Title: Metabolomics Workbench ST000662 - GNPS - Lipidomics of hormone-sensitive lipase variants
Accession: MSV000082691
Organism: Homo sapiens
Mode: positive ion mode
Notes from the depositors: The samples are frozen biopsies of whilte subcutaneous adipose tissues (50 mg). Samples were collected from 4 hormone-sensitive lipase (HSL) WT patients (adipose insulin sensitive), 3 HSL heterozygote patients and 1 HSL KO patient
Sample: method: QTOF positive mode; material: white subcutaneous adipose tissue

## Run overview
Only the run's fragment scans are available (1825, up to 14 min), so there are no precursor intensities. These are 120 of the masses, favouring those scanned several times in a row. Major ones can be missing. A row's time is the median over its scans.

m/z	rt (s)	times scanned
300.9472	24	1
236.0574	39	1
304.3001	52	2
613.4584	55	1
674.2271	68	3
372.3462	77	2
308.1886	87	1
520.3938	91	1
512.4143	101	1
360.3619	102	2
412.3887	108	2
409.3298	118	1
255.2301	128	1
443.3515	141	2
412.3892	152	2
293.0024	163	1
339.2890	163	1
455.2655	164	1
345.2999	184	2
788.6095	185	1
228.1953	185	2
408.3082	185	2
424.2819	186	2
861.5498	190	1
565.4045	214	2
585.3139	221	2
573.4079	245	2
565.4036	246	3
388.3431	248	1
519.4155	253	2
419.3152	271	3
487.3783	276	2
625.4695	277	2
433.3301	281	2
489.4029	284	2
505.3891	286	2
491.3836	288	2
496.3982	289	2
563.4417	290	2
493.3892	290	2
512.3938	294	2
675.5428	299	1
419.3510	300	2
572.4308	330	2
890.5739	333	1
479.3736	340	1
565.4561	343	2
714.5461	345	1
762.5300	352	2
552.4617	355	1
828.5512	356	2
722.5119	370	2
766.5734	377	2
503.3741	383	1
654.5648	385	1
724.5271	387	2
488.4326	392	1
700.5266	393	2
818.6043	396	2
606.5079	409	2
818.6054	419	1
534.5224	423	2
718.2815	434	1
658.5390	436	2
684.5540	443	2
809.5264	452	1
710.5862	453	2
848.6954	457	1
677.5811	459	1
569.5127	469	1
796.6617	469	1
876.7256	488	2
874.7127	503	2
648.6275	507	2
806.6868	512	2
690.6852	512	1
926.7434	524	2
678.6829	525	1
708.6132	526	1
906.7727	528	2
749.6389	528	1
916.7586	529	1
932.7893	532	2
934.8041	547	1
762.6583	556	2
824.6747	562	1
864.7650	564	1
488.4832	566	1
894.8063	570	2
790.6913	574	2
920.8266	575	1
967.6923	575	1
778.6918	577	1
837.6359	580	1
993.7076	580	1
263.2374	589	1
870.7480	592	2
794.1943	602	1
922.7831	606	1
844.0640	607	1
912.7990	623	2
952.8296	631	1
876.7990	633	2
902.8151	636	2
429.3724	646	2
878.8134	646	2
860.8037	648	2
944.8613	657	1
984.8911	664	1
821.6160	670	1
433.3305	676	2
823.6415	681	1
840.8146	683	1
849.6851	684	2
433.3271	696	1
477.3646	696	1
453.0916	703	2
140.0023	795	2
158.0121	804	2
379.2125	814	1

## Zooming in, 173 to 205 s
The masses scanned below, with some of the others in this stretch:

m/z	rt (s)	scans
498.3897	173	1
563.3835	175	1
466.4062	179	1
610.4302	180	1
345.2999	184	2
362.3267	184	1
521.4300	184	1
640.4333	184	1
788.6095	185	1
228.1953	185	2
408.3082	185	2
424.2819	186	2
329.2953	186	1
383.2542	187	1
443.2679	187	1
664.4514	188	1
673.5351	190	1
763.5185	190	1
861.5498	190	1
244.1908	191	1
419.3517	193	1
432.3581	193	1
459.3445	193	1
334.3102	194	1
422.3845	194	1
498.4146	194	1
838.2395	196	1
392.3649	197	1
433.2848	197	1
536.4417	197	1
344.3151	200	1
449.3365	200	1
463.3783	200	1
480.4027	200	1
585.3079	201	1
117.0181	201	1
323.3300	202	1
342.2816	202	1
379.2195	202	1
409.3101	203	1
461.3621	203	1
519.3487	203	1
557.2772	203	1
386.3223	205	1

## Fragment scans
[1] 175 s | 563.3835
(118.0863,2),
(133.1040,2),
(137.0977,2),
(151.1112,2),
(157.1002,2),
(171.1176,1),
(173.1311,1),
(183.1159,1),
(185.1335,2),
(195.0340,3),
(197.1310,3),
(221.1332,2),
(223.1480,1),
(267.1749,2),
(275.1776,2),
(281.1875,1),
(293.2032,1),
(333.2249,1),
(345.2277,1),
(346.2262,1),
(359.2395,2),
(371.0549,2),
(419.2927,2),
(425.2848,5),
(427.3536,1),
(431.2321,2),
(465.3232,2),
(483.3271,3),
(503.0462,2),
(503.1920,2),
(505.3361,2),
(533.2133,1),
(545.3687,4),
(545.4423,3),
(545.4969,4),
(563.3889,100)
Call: Fragments with one fitting formula: 171.1176 C13H15+, 118.0863 C5H12NO2+. No confident formula. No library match.

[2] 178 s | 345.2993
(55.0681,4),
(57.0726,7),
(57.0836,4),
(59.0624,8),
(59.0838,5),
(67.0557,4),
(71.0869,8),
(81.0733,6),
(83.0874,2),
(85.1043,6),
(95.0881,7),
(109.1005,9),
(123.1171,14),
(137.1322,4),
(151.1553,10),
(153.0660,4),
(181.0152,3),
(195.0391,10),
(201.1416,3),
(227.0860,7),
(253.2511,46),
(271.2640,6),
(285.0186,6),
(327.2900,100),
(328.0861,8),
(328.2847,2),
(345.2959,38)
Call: Likely the lipid MG 17:0 (C20H40O4, [M+H]+). A better scan would help confirm this.
Peak assignments: 109.1005 = C8H13+; 123.1171 = C9H15+; 271.2640 = C17H35O2+; 327.2900 = C20H39O3+

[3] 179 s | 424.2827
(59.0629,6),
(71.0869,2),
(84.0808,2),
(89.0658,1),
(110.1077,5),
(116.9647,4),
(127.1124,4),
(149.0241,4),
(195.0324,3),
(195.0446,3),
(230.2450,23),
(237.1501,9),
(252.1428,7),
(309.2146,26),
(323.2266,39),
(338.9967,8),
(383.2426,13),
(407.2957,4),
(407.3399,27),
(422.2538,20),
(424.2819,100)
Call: Fragments with one fitting formula: 127.1124 C8H15O+, 84.0808 C5H10N+. No confident formula. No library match.

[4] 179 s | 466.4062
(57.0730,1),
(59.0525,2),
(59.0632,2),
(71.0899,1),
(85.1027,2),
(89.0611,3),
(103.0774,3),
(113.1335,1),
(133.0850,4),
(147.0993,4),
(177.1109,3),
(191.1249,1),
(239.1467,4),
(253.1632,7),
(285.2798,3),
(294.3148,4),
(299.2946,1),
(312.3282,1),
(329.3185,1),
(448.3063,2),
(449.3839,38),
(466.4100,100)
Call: Tentative composition C25H56NO6+. A better scan would help confirm this.
Possible structures for C25H52O6 [M+NH4]+ (probability): 0.31 CCCCCCCCCCCCCCCOCCOCCOCCOCCOCCO; 0.69 none of these
Peak assignments: 449.3839 = C25H53O6+; 466.4100 = C25H56NO6+ (precursor)

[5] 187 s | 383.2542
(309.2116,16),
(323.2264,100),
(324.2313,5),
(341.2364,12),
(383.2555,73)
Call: Appears at about the same time as scan 2, and together they fit one molecule, C20H40O4, as [M+H]+ there and [M+K]+ here. The ion is then C20H40KO4+.

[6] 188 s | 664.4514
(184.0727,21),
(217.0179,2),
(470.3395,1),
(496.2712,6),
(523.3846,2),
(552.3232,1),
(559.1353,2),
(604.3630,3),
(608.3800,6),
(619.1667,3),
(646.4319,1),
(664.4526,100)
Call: A weak lead: PS O-28:1, C34H66NO9P, [M+H]+.
Peak assignments: 184.0727 = C5H15NO4P+; 496.2712 = C22H43NO9P+; 664.4526 = C34H67NO9P+ (precursor)

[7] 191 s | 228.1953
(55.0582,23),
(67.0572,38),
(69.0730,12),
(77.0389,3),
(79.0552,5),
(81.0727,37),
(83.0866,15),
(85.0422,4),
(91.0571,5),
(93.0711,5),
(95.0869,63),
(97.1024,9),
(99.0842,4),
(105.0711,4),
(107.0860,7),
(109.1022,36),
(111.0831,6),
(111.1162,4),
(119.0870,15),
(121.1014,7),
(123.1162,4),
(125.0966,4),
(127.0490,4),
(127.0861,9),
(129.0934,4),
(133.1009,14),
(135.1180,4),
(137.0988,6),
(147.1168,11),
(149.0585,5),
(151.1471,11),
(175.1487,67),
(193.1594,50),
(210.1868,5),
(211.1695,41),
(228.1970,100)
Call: The ion is C13H26NO2+. Class: Fatty Acyls.
Peak assignments: 77.0389 = C6H5+; 79.0552 = C6H7+; 83.0866 = C6H11+; 93.0711 = C7H9+; 97.1024 = C7H13+; 105.0711 = C8H9+; 107.0860 = C8H11+; 109.1022 = C8H13+; 111.1162 = C8H15+; 121.1014 = C9H13+; 123.1162 = C9H15+; 125.0966 = C8H13O+; 133.1009 = C10H13+; 135.1180 = C10H15+; 147.1168 = C11H15+; 175.1487 = C13H19+; 193.1594 = C13H21O+; 210.1868 = C13H24NO+; 211.1695 = C13H23O2+; 228.1970 = C13H26NO2+ (precursor)

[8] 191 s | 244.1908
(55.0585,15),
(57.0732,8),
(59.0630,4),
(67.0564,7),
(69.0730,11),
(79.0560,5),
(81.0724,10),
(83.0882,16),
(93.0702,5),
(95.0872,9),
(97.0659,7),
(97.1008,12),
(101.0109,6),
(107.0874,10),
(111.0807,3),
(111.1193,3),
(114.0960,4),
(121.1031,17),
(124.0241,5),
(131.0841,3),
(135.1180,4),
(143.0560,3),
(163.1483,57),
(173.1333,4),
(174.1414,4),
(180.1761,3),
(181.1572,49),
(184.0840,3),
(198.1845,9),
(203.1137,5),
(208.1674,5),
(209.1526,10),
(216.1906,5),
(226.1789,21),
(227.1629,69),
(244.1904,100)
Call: Fragments with one fitting formula: 97.1008 C7H13+, 97.0659 C6H9O+. No confident formula. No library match.

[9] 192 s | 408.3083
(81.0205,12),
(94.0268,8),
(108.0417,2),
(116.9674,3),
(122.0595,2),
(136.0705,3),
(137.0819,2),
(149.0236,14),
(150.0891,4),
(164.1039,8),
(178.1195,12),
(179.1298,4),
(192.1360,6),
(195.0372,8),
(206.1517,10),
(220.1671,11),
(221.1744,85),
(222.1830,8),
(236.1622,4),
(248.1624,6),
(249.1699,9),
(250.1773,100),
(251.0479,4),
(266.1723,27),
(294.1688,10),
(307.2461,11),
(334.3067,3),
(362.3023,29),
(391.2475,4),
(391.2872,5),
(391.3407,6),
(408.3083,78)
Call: Tentative composition C24H42NO4+. A better scan would help confirm this.

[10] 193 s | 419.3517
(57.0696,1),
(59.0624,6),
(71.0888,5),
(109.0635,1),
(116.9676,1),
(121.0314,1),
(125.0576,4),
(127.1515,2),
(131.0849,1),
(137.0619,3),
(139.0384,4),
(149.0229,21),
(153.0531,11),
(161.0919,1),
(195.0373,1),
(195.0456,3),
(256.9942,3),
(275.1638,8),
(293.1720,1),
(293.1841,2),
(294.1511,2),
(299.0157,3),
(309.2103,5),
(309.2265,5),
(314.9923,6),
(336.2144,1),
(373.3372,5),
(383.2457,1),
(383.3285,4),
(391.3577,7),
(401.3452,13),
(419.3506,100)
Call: Ion C27H47O3+, likely [M+H]+ of C27H46O3; structure open.

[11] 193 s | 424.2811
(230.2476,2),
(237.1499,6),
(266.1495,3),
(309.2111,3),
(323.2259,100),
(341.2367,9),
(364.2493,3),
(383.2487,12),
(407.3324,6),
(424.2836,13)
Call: Formula candidates: C27H38NO3+ 0.15. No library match.

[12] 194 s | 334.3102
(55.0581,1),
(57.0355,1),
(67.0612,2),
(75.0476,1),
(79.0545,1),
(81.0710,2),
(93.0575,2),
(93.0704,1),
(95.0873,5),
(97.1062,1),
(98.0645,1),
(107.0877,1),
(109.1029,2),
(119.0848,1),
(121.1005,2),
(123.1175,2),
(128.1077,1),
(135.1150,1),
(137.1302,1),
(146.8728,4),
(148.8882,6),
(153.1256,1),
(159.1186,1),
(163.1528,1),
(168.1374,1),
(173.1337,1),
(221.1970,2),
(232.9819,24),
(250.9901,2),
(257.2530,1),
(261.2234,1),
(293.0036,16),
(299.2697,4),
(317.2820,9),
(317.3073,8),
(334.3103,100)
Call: Tentative composition C22H40NO+.

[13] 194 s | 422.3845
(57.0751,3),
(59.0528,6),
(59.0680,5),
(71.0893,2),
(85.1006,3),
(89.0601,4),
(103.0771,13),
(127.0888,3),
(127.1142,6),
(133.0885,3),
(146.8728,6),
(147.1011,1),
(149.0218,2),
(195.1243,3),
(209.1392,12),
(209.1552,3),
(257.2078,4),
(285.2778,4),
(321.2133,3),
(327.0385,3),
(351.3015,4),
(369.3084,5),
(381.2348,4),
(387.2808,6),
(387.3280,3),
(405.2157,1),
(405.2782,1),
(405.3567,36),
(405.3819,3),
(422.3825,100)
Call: Tentative composition C23H52NO5+.

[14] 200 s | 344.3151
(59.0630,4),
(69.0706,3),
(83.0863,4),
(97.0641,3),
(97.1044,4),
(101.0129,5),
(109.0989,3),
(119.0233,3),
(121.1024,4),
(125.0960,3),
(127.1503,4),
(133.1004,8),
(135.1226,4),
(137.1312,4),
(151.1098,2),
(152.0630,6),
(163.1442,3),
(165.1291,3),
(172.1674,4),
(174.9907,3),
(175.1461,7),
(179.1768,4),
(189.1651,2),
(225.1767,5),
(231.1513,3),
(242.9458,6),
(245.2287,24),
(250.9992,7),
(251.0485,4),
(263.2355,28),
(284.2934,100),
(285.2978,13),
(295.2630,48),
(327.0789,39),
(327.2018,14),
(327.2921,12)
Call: The ion is C20H42NO3+. Class: Fatty Acyls. A better scan would help confirm this.
Peak assignments: 133.1004 = C10H13+; 284.2934 = C18H38NO+; 295.2630 = C19H35O2+; 327.2921 = C20H39O3+

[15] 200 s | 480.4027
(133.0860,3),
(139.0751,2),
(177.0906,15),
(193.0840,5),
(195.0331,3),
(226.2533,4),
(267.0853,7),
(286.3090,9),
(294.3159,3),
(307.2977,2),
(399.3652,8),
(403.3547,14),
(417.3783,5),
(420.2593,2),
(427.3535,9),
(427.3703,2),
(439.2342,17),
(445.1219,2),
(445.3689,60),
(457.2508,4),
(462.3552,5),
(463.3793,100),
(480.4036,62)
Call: Ion C29H54NO4+, likely [M+NH4]+ of C29H50O4; structure open.
Possible structures for C29H50O4 [M+NH4]+ (probability): 0.16 CC1=C(CCC(C)(O)CCCC(C)CCCC(C)CCCC(C)C)C(=O)C2(C)OC2(C)C1=O; 0.15 Alpha-Tocospiro A, CC(=O)C1(O)C(C)=C(C)C(=O)C12CCC(C)(CCCC(C)CCCC(C)CCCC(C)C)O2; 0.10 CC1=C(C)C(=O)C2(CCC(C)(O)CCCC(C)CCCC(C)CCCC(C)C)OC2(C)C1=O; 0.07 CC1=C2CCC(C)(CCCC(C)CCCC(C)CCCC(C)C)OC23OC3(C)C(C)(O)C1=O; 0.05 CC(=O)C12OC(C)(CCCC(C)CCCC(C)CCCC(C)C)CCC1(O)C(=O)C(C)=C2C; 0.47 none of these
Peak assignments: 177.0906 = C11H13O2+; 286.3090 = C18H40NO+; 399.3652 = C28H47O+; 445.3689 = C29H49O3+; 463.3793 = C29H51O4+; 480.4036 = C29H54NO4+ (precursor)

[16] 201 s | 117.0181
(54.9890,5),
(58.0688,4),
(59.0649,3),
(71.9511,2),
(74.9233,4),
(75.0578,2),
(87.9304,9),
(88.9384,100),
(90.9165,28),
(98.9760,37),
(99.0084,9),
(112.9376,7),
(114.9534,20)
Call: Ion C4H5O4+, likely [M+H]+ of C4H4O4; structure open. Much of the strong signal is not assigned to this ion.

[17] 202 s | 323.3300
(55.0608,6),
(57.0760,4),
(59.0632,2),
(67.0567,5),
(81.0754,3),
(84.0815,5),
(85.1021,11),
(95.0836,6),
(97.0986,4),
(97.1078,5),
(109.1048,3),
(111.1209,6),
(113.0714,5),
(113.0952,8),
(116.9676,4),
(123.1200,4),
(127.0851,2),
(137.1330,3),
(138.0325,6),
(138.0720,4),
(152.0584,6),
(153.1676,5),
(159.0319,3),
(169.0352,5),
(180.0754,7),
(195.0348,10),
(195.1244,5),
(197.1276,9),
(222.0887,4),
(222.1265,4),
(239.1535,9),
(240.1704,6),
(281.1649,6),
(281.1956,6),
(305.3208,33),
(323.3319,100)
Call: Mass differences fit H2O to 305.3208. Fragments with one fitting formula: 137.1330 C10H17+, 113.0714 C5H9N2O+, 85.1021 C6H13+, 84.0815 C5H10N+. No confident formula. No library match.

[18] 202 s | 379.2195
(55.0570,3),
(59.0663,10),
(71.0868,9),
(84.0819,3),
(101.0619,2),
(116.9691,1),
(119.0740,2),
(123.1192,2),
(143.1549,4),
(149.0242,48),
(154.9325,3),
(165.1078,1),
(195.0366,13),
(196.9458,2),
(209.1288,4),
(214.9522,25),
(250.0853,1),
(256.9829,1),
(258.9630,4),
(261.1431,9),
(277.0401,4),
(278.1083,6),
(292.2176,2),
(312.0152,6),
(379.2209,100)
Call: Fragments with one fitting formula: 143.1549 C8H19N2+, 84.0819 C5H10N+. No confident formula. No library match.

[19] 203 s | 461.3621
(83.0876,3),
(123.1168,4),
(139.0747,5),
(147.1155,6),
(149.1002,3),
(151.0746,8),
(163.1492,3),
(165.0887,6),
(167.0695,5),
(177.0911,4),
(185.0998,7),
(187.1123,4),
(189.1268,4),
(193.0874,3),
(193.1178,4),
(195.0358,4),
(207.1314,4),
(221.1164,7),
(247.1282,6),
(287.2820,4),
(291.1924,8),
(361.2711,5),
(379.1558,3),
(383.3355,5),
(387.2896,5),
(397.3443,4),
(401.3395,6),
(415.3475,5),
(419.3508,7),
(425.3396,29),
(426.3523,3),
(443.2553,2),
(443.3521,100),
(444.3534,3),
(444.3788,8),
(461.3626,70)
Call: The ion is C29H49O4+.
Possible structures for C29H48O4 [M+H]+ (probability): 0.10 Cc1c(O)c(C)c(C(=O)O)c2c1CCC(C)(CCCC(C)CCCC(C)CCCC(C)C)O2; 0.90 none of these
Peak assignments: 139.0747 = C8H11O2+; 151.0746 = C9H11O2+; 167.0695 = C9H11O3+; 177.0911 = C11H13O2+; 221.1164 = C13H17O3+; 387.2896 = C25H39O3+; 401.3395 = C27H45O2+; 419.3508 = C27H47O3+; 425.3396 = C29H45O2+; 443.3521 = C29H47O3+; 461.3626 = C29H49O4+ (precursor)

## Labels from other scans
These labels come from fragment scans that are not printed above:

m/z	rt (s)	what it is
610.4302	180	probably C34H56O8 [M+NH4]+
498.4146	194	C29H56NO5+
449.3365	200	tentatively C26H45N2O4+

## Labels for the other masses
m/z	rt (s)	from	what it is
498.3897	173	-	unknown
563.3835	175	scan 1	unknown
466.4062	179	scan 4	tentatively C25H56NO6+
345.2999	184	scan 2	likely MG 17:0, C20H40O4 [M+H]+
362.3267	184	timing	probably [M+NH4]+ of the molecule that gives 345.2999 (likely MG 17:0)
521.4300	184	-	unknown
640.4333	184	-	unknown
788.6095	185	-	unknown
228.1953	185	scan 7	C13H26NO2+
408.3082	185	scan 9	tentatively C24H42NO4+
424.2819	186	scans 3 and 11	unknown
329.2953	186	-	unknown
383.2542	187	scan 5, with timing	probably [M+K]+ of the molecule that gives 345.2999 (likely MG 17:0)
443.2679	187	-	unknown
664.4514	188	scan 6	tentatively PS O-28:1, C34H66NO9P [M+H]+
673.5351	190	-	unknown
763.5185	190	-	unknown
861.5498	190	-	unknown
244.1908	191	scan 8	unknown
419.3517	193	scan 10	probably C27H46O3 [M+H]+
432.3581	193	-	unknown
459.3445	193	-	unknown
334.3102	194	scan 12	tentatively C22H40NO+
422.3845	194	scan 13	tentatively C23H52NO5+
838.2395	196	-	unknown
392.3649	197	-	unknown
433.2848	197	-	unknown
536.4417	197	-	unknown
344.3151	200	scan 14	probably C20H42NO3+
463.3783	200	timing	probably [M+H]+ of the molecule that gives 480.4027 (C29H50O4)
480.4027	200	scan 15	probably C29H50O4 [M+NH4]+
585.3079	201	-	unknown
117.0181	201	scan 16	probably C4H4O4 [M+H]+ (the spectrum may be mixed)
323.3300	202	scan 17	unknown
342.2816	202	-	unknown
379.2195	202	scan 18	unknown
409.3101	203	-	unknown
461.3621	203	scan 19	C29H49O4+
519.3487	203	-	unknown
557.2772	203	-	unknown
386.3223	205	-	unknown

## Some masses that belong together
- At 184 s, 3 masses probably come from one molecule, likely MG 17:0 (C20H40O4): 345.2999 [M+H]+, 362.3267 [M+NH4]+ and 383.2542 [M+K]+.
- At 200 s, 2 masses probably come from one molecule, C29H50O4: 480.4027 [M+NH4]+ and 463.3783 [M+H]+.